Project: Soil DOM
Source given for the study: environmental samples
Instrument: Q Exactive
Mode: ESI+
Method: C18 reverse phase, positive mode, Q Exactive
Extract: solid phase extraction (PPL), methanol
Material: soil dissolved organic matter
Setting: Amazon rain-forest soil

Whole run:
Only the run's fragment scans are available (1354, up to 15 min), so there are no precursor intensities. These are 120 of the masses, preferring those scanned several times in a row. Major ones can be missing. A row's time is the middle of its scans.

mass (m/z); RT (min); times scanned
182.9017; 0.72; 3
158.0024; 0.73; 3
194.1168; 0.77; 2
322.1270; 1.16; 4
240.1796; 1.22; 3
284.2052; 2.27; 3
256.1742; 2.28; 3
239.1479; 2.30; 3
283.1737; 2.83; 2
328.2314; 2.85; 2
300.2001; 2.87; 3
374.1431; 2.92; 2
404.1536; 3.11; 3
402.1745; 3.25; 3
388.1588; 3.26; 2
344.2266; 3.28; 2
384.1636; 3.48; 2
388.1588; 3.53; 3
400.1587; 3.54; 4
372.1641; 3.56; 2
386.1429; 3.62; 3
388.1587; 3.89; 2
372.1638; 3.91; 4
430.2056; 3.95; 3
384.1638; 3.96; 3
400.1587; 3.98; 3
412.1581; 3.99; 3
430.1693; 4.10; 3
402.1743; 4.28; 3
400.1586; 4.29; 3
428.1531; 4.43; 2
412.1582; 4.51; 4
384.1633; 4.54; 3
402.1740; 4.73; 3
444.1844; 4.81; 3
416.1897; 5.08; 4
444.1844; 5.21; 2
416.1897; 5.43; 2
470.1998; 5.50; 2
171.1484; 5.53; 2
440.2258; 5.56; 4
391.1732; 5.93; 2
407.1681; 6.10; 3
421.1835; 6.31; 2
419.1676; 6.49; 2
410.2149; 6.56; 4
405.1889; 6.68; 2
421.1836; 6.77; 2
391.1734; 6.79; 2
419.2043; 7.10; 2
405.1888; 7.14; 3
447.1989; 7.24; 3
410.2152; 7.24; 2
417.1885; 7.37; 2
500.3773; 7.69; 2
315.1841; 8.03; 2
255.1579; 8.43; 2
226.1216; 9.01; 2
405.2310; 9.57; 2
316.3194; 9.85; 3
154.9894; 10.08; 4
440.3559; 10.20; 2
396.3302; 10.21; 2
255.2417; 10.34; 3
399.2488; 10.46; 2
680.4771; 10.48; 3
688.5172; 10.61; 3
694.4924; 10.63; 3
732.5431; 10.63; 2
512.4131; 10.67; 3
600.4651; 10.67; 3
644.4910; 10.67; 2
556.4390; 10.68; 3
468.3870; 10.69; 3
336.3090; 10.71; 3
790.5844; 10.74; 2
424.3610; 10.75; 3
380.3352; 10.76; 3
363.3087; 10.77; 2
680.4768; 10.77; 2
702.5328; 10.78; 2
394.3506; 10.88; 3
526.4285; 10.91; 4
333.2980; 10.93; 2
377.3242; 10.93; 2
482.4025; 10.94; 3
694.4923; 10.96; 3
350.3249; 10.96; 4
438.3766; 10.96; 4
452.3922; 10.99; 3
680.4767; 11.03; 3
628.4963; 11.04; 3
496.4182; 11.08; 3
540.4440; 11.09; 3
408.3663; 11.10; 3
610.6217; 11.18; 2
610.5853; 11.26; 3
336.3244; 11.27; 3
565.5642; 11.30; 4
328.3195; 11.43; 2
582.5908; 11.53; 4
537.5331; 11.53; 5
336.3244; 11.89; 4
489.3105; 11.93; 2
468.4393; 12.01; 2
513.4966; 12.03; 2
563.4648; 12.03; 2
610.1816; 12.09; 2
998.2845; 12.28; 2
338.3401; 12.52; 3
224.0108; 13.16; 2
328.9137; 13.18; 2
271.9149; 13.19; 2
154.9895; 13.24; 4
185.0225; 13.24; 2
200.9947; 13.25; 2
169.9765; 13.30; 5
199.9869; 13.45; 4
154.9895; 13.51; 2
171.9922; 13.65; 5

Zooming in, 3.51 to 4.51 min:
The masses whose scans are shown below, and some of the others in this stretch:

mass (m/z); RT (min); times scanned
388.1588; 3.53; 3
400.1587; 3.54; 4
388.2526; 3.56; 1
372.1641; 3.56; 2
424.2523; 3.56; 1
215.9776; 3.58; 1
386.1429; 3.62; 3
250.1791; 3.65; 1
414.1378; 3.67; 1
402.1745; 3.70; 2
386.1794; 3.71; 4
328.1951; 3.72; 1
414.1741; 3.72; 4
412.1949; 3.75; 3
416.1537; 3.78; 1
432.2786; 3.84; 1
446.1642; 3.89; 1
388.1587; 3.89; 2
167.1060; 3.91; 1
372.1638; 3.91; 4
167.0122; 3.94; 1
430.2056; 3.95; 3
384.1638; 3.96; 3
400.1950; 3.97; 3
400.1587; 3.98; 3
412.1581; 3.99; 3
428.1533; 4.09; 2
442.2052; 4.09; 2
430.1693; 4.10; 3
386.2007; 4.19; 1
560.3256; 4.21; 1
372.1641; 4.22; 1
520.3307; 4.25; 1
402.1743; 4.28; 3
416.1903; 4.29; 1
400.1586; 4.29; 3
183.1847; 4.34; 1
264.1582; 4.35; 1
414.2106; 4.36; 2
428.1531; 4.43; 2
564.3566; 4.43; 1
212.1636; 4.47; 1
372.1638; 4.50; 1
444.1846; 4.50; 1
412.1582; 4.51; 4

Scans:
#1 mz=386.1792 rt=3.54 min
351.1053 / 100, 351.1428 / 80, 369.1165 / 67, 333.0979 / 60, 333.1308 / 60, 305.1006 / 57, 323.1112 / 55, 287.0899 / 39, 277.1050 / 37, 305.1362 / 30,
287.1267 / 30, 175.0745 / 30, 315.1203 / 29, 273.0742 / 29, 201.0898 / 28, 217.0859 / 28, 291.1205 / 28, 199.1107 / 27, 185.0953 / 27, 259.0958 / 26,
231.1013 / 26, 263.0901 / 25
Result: Ion C18H28NO8+, likely [M+NH4]+ of C18H24O8; structure open. Estimated probability 0.96.
Fragment ions:
  175.0745 = C11H11O2+
  185.0953 = C13H13O+
  199.1107 = C14H15O+
  201.0898 = C13H13O2+
  259.0958 = C15H15O4+
  273.0742 = C15H13O5+
  277.1050 = C15H17O5+
  287.0899 = C16H15O5+
  287.1267 = C17H19O4+
  291.1205 = C16H19O5+
  305.1006 = C16H17O6+
  305.1362 = C17H21O5+
  315.1203 = C18H19O5+
  323.1112 = C16H19O7+
  333.1308 = C18H21O6+
  351.1428 = C18H23O7+

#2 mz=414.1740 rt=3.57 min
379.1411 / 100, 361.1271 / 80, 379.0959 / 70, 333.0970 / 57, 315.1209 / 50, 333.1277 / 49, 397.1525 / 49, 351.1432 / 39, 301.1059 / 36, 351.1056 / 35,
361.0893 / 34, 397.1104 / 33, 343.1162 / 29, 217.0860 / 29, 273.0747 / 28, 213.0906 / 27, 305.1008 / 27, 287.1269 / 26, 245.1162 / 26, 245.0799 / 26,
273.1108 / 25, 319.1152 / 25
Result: Ion C19H28NO9+, likely [M+NH4]+ of C19H24O9; structure open. Estimated probability 0.96.
Fragment ions:
  213.0906 = C14H13O2+
  245.1162 = C15H17O3+
  273.1108 = C16H17O4+
  287.1269 = C17H19O4+
  301.1059 = C17H17O5+
  305.1008 = C16H17O6+
  315.1209 = C18H19O5+
  319.1152 = C17H19O6+
  343.1162 = C19H19O6+
  351.1056 = C17H19O8+
  351.1432 = C18H23O7+
  361.1271 = C19H21O7+

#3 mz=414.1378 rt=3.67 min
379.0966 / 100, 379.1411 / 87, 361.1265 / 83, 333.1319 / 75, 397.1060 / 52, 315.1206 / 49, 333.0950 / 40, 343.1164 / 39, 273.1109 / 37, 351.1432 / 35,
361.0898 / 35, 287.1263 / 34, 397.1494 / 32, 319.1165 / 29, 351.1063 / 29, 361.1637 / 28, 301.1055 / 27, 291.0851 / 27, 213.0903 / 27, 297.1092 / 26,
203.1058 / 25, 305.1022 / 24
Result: Reads as metal adduct ion. Estimated probability 0.65.

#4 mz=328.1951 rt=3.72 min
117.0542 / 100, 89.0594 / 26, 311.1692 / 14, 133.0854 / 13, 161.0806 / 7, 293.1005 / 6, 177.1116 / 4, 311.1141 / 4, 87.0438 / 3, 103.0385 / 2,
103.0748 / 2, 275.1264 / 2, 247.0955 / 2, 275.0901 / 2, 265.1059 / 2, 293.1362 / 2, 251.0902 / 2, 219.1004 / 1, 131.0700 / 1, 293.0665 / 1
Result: Tentatively COC(=O)COCCOCCOCCOCCOCCO or a related isomer (C13H26O8, [M+NH4]+). Estimated probability 0.52.
Fragment ions:
  89.0594 = C4H9O2+
  117.0542 = C5H9O3+
  133.0854 = C6H13O3+
  161.0806 = C7H13O4+
  177.1116 = C8H17O4+
  311.1692 = C13H27O8+
Possible structures for C13H26O8 [M+NH4]+ (probability):
  COC(=O)COCCOCCOCCOCCOCCO (24%)
  none of these (76%)

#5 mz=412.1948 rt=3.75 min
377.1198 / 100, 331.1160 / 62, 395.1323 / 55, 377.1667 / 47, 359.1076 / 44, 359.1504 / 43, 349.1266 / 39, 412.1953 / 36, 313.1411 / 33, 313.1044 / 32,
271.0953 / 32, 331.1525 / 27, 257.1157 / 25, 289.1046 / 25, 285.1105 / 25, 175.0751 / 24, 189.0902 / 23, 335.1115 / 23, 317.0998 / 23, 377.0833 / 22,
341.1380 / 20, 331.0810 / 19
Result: The ion is C20H30NO8+. This scan alone may not settle the call.

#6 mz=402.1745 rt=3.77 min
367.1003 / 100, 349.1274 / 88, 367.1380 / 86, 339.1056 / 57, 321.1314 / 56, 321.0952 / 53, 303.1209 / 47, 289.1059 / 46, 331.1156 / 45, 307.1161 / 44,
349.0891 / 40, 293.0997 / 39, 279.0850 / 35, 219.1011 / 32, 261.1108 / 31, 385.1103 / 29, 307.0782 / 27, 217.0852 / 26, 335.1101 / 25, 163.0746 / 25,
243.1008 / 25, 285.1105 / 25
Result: Ion C18H28NO9+, likely [M+NH4]+ of C18H24O9; structure open. Estimated probability 0.91.
Fragment ions:
  163.0746 = C10H11O2+
  217.0852 = C13H13O3+
  219.1011 = C13H15O3+
  243.1008 = C15H15O3+
  261.1108 = C15H17O4+
  285.1105 = C17H17O4+
  289.1059 = C16H17O5+
  293.0997 = C15H17O6+
  303.1209 = C17H19O5+
  307.1161 = C16H19O6+
  321.0952 = C16H17O7+
  321.1314 = C17H21O6+
  331.1156 = C18H19O6+
  335.1101 = C17H19O7+
  339.1056 = C16H19O8+
  349.1274 = C18H21O7+
  367.1380 = C18H23O8+

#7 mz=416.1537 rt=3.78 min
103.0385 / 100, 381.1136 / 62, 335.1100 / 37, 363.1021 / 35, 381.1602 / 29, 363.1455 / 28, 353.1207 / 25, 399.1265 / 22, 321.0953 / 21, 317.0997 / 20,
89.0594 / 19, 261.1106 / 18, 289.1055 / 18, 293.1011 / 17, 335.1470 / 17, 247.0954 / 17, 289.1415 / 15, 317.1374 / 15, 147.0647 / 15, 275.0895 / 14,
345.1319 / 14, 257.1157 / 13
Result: Ion C18H26NO10+, likely [M+NH4]+ of C18H22O10; structure open. Estimated probability 0.93.
Fragment ions:
  89.0594 = C4H9O2+
  103.0385 = C4H7O3+
  147.0647 = C6H11O4+
  247.0954 = C14H15O4+
  257.1157 = C16H17O3+
  261.1106 = C15H17O4+
  275.0895 = C15H15O5+
  289.1055 = C16H17O5+
  289.1415 = C17H21O4+
  293.1011 = C15H17O6+
  317.0997 = C17H17O6+
  321.0953 = C16H17O7+
  335.1100 = C17H19O7+
  353.1207 = C17H21O8+
  399.1265 = C18H23O10+

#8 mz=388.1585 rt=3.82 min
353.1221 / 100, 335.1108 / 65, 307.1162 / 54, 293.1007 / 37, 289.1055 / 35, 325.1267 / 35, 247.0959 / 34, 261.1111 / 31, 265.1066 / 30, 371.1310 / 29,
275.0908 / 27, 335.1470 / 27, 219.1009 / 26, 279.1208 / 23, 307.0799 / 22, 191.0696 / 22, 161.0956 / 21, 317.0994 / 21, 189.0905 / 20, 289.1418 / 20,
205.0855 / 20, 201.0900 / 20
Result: Ion C17H26NO9+, likely [M+NH4]+ of C17H22O9; structure open. Estimated probability 0.95. Likely class: Prenol lipids.
Fragment ions:
  161.0956 = C11H13O+
  189.0905 = C12H13O2+
  191.0696 = C11H11O3+
  201.0900 = C13H13O2+
  205.0855 = C12H13O3+
  219.1009 = C13H15O3+
  247.0959 = C14H15O4+
  261.1111 = C15H17O4+
  265.1066 = C14H17O5+
  275.0908 = C15H15O5+
  279.1208 = C15H19O5+
  289.1055 = C16H17O5+
  293.1007 = C15H17O6+
  307.0799 = C15H15O7+
  307.1162 = C16H19O6+
  325.1267 = C16H21O7+
  335.1108 = C17H19O7+
  353.1221 = C17H21O8+
  371.1310 = C17H23O9+

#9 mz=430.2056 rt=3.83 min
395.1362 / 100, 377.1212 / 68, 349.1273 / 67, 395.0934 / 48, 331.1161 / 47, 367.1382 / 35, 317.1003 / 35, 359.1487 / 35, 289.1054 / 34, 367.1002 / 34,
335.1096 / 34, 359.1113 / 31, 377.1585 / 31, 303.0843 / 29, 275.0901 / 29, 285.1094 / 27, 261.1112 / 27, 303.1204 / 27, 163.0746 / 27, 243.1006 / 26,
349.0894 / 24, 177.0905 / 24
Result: Ion formula probably C20H32NO9+. This ion alone may not settle the call.

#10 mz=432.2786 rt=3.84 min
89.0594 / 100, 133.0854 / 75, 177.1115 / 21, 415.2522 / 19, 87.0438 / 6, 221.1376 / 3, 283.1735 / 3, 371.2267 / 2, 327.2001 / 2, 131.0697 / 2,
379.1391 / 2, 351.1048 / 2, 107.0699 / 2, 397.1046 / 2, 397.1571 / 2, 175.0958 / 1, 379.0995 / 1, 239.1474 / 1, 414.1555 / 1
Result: Likely Nonaethylene glycol, OCCOCCOCCOCCOCCOCCOCCOCCOCCO (C18H38O10, [M+NH4]+). Estimated probability 0.88. Likely class: Organooxygen compounds.
Fragment ions:
  87.0438 = C4H7O2+
  89.0594 = C4H9O2+ (piece *CCOCCO)
  133.0854 = C6H13O3+ (piece *CCOCCOCCO)
  177.1115 = C8H17O4+ (piece *CCOCCOCCOCCO)
  415.2522 = C18H39O10+
Possible structures for C18H38O10 [M+NH4]+ (probability):
  Nonaethylene glycol, OCCOCCOCCOCCOCCOCCOCCOCCOCCO (88%)
  none of these (12%)

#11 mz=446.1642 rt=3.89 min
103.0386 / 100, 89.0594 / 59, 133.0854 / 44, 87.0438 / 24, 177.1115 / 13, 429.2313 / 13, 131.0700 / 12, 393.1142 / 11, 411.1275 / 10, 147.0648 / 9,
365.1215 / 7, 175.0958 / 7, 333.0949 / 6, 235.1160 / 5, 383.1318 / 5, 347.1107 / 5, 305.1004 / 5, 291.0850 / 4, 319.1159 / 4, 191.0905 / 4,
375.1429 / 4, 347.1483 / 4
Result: Ion C19H28NO11+, likely [M+NH4]+ of C19H24O11; structure open. Estimated probability 0.88.
Fragment ions:
  87.0438 = C4H7O2+
  89.0594 = C4H9O2+
  103.0386 = C4H7O3+
  131.0700 = C6H11O3+
  133.0854 = C6H13O3+
  147.0648 = C6H11O4+
  175.0958 = C8H15O4+
  177.1115 = C8H17O4+
  191.0905 = C8H15O5+
  235.1160 = C10H19O6+
  305.1004 = C16H17O6+
  319.1159 = C17H19O6+
  333.0949 = C17H17O7+
  347.1107 = C18H19O7+
  365.1215 = C18H21O8+
  383.1318 = C18H23O9+
  411.1275 = C19H23O10+

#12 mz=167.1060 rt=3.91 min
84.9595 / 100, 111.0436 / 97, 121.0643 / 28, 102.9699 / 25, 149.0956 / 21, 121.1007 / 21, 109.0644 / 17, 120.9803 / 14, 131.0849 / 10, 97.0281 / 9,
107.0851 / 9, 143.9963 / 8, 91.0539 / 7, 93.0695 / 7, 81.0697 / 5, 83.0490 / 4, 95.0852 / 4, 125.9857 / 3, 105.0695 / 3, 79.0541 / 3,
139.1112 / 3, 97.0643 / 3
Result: Ion C10H15O2+, likely [M+H]+ of C10H14O2; structure open. Estimated probability 0.83.
Fragment ions:
  81.0697 = C6H9+
  83.0490 = C5H7O+
  91.0539 = C7H7+
  93.0695 = C7H9+
  97.0281 = C5H5O2+
  107.0851 = C8H11+
  109.0644 = C7H9O+
  111.0436 = C6H7O2+
  121.0643 = C8H9O+
  121.1007 = C9H13+
  131.0849 = C10H11+
  149.0956 = C10H13O+

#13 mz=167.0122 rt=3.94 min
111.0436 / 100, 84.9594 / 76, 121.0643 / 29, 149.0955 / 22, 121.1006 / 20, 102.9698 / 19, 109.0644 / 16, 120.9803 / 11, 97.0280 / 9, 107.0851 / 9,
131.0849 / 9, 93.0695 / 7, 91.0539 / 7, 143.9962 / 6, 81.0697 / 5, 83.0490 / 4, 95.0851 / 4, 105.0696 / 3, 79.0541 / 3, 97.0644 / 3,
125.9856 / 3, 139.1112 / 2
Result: Reads as inorganic or metal-containing ion. This scan alone may not settle the call. Estimated probability 0.78.

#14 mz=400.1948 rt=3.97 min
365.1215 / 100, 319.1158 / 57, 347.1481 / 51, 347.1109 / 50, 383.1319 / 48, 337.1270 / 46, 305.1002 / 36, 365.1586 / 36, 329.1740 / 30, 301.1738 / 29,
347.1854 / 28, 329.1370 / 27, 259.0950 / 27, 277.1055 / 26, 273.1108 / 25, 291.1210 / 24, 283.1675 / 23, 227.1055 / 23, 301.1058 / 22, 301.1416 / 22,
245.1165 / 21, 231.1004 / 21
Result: Ion C19H30NO8+, likely [M+NH4]+ of C19H26O8; structure open. Estimated probability 0.91.
Fragment ions:
  273.1108 = C16H17O4+
  291.1210 = C16H19O5+
  301.1058 = C17H17O5+
  301.1416 = C18H21O4+
  305.1002 = C16H17O6+
  319.1158 = C17H19O6+
  329.1370 = C19H21O5+
  337.1270 = C17H21O7+
  347.1481 = C19H23O6+
  365.1586 = C19H25O7+

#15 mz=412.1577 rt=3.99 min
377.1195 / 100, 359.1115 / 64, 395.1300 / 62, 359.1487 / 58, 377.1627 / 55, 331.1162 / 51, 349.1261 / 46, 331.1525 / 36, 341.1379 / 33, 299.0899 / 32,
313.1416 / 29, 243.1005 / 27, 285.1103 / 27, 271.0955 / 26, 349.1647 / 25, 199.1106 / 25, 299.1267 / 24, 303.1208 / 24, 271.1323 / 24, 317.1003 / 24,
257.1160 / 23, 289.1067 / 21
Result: Ion C19H26NO9+, likely [M+NH4]+ of C19H22O9; structure open. Estimated probability 0.89.
Fragment ions:
  199.1106 = C14H15O+
  243.1005 = C15H15O3+
  257.1160 = C16H17O3+
  271.0955 = C16H15O4+
  271.1323 = C17H19O3+
  285.1103 = C17H17O4+
  289.1067 = C16H17O5+
  299.0899 = C17H15O5+
  299.1267 = C18H19O4+
  303.1208 = C17H19O5+
  317.1003 = C17H17O6+
  331.1162 = C18H19O6+
  349.1261 = C18H21O7+
  359.1115 = C19H19O7+

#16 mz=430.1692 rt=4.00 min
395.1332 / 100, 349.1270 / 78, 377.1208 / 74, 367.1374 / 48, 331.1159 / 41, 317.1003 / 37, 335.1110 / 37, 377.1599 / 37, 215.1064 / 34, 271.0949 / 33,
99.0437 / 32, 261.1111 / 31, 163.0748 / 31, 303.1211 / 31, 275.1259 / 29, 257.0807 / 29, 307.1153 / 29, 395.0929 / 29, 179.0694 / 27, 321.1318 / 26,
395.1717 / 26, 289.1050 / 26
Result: Ion C19H28NO10+, likely [M+NH4]+ of C19H24O10; structure open. Estimated probability 0.92.
Fragment ions:
  99.0437 = C5H7O2+
  163.0748 = C10H11O2+
  179.0694 = C10H11O3+
  215.1064 = C14H15O2+
  261.1111 = C15H17O4+
  271.0949 = C16H15O4+
  275.1259 = C16H19O4+
  289.1050 = C16H17O5+
  303.1211 = C17H19O5+
  307.1153 = C16H19O6+
  317.1003 = C17H17O6+
  321.1318 = C17H21O6+
  331.1159 = C18H19O6+
  335.1110 = C17H19O7+
  349.1270 = C18H21O7+
  367.1374 = C18H23O8+
  377.1208 = C19H21O8+
  395.1332 = C19H23O9+

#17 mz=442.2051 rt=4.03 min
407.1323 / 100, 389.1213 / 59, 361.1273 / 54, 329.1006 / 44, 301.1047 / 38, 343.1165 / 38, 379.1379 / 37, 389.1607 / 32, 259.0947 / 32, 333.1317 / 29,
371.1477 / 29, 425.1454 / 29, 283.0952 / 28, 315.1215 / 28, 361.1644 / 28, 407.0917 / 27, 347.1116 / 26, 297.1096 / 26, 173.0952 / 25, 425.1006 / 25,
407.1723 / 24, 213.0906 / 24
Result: The ion is C21H32NO9+. This scan alone may not settle the call.

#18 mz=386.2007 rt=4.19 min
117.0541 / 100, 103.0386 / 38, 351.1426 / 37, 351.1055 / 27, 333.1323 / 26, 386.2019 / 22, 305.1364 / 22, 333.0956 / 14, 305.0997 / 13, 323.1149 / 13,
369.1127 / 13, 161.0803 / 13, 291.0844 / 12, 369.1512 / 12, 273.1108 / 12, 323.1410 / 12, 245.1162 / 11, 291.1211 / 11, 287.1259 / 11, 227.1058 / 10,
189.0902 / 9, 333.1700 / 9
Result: Tentatively COC(=O)COCCOCCOCCOCCOCCOCC(=O)O or a related isomer (C15H28O10, [M+NH4]+). Some main peaks are unassigned, so the spectrum may be mixed.

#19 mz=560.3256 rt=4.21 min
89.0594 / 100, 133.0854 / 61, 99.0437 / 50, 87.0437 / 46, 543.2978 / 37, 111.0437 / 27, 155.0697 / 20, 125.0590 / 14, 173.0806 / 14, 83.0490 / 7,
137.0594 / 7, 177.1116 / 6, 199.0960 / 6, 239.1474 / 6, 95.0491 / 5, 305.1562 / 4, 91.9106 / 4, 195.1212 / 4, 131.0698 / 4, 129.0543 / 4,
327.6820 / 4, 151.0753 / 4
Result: Ion C24H50NO13+, likely [M+NH4]+ of C24H46O13; structure open. Estimated probability 0.96.
Fragment ions:
  83.0490 = C5H7O+
  87.0437 = C4H7O2+
  89.0594 = C4H9O2+
  95.0491 = C6H7O+
  99.0437 = C5H7O2+
  111.0437 = C6H7O2+
  125.0590 = C7H9O2+
  133.0854 = C6H13O3+
  137.0594 = C8H9O2+
  155.0697 = C8H11O3+
  173.0806 = C8H13O4+
  177.1116 = C8H17O4+
  199.0960 = C10H15O4+
  239.1474 = C10H23O6+
  543.2978 = C24H47O13+

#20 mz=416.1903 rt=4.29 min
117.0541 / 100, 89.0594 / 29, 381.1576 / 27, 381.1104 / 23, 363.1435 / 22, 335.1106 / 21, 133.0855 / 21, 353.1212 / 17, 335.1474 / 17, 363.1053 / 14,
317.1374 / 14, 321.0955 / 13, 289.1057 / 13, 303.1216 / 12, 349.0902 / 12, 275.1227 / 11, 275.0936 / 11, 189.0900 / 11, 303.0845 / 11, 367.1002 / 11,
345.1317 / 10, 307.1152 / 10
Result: Ion C19H30NO9+, likely [M+NH4]+ of C19H26O9; structure open. Estimated probability 0.86.
Fragment ions:
  89.0594 = C4H9O2+
  117.0541 = C5H9O3+
  133.0855 = C6H13O3+
  189.0900 = C12H13O2+
  289.1057 = C16H17O5+
  303.0845 = C16H15O6+
  303.1216 = C17H19O5+
  317.1374 = C18H21O5+
  321.0955 = C16H17O7+
  335.1106 = C17H19O7+
  335.1474 = C18H23O6+
  345.1317 = C19H21O6+
  353.1212 = C17H21O8+
  363.1435 = C19H23O7+

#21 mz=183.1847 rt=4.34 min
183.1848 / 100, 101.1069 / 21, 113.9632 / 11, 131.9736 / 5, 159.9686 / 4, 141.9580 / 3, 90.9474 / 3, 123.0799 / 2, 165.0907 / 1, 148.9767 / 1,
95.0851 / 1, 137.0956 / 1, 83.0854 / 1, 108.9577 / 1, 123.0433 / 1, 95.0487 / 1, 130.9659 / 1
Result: Ion formula probably C11H23N2+. This spectrum alone may not be enough to confirm it.

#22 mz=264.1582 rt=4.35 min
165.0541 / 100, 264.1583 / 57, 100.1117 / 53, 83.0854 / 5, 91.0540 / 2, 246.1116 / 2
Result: The ion is C15H22NO3+. Estimated probability 1.00.
Fragment ions:
  83.0854 = C6H11+
  100.1117 = C6H14N+
  165.0541 = C9H9O3+
  264.1583 = C15H22NO3+ precursor

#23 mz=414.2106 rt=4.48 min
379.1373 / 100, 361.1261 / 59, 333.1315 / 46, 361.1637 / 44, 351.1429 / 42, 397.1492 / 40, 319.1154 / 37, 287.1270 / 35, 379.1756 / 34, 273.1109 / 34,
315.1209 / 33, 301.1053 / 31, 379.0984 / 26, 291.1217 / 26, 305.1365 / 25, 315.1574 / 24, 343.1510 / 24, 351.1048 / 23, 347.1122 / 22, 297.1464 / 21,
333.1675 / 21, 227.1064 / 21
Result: Ion C20H32NO8+, likely [M+NH4]+ of C20H28O8; structure open.

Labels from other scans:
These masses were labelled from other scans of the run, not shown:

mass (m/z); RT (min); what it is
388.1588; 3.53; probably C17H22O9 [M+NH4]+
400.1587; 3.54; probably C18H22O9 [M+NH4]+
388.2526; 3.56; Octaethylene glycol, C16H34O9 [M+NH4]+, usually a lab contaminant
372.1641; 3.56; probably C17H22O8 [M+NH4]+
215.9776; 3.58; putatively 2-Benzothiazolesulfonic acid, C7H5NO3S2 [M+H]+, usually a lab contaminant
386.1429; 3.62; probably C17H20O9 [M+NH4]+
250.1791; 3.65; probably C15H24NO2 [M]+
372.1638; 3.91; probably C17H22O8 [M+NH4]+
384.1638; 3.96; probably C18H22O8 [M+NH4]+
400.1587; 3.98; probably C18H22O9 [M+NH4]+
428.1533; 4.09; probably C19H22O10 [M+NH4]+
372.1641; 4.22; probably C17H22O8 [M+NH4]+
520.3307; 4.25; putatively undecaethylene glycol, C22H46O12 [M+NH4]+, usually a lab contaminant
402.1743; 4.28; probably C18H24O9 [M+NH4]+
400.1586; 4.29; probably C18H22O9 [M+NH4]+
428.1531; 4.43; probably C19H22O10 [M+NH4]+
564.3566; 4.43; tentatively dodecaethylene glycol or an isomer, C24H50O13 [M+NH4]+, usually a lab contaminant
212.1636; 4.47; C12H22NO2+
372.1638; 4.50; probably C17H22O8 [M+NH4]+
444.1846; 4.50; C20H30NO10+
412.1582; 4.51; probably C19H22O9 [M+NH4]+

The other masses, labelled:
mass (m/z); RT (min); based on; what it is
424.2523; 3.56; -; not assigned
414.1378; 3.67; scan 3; probably a metal adduct ion
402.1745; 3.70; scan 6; probably C18H24O9 [M+NH4]+
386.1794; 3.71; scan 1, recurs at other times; probably C18H24O8 [M+NH4]+ (perhaps background, or a peak's tail)
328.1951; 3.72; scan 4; tentatively COC(=O)COCCOCCOCCOCCOCCO or an isomer, C13H26O8 [M+NH4]+, usually a lab contaminant
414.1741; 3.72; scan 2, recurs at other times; probably C19H24O9 [M+NH4]+ (perhaps background, or a peak's tail)
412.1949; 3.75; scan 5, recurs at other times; probably C20H30NO8+ (perhaps background, or a peak's tail)
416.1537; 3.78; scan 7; probably C18H22O10 [M+NH4]+
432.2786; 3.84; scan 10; likely Nonaethylene glycol, C18H38O10 [M+NH4]+, usually a lab contaminant
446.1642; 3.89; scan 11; probably C19H24O11 [M+NH4]+
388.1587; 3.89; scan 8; probably C17H22O9 [M+NH4]+
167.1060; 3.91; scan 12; probably C10H14O2 [M+H]+
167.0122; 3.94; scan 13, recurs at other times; probably an inorganic or metal-containing ion (perhaps background, or a peak's tail)
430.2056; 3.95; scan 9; tentatively C20H32NO9+
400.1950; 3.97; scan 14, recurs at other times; probably C19H26O8 [M+NH4]+ (perhaps background, or a peak's tail)
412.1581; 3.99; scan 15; probably C19H22O9 [M+NH4]+
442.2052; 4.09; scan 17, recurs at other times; probably C21H32NO9+ (perhaps background, or a peak's tail)
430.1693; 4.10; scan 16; probably C19H24O10 [M+NH4]+
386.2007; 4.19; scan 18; tentatively COC(=O)COCCOCCOCCOCCOCCOCC(=O)O or an isomer, C15H28O10 [M+NH4]+ (the spectrum may be mixed), usually a lab contaminant
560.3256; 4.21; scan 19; probably C24H46O13 [M+NH4]+
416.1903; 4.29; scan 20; probably C19H26O9 [M+NH4]+
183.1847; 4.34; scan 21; tentatively C11H23N2+
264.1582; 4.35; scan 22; C15H22NO3+
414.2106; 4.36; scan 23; probably C20H28O8 [M+NH4]+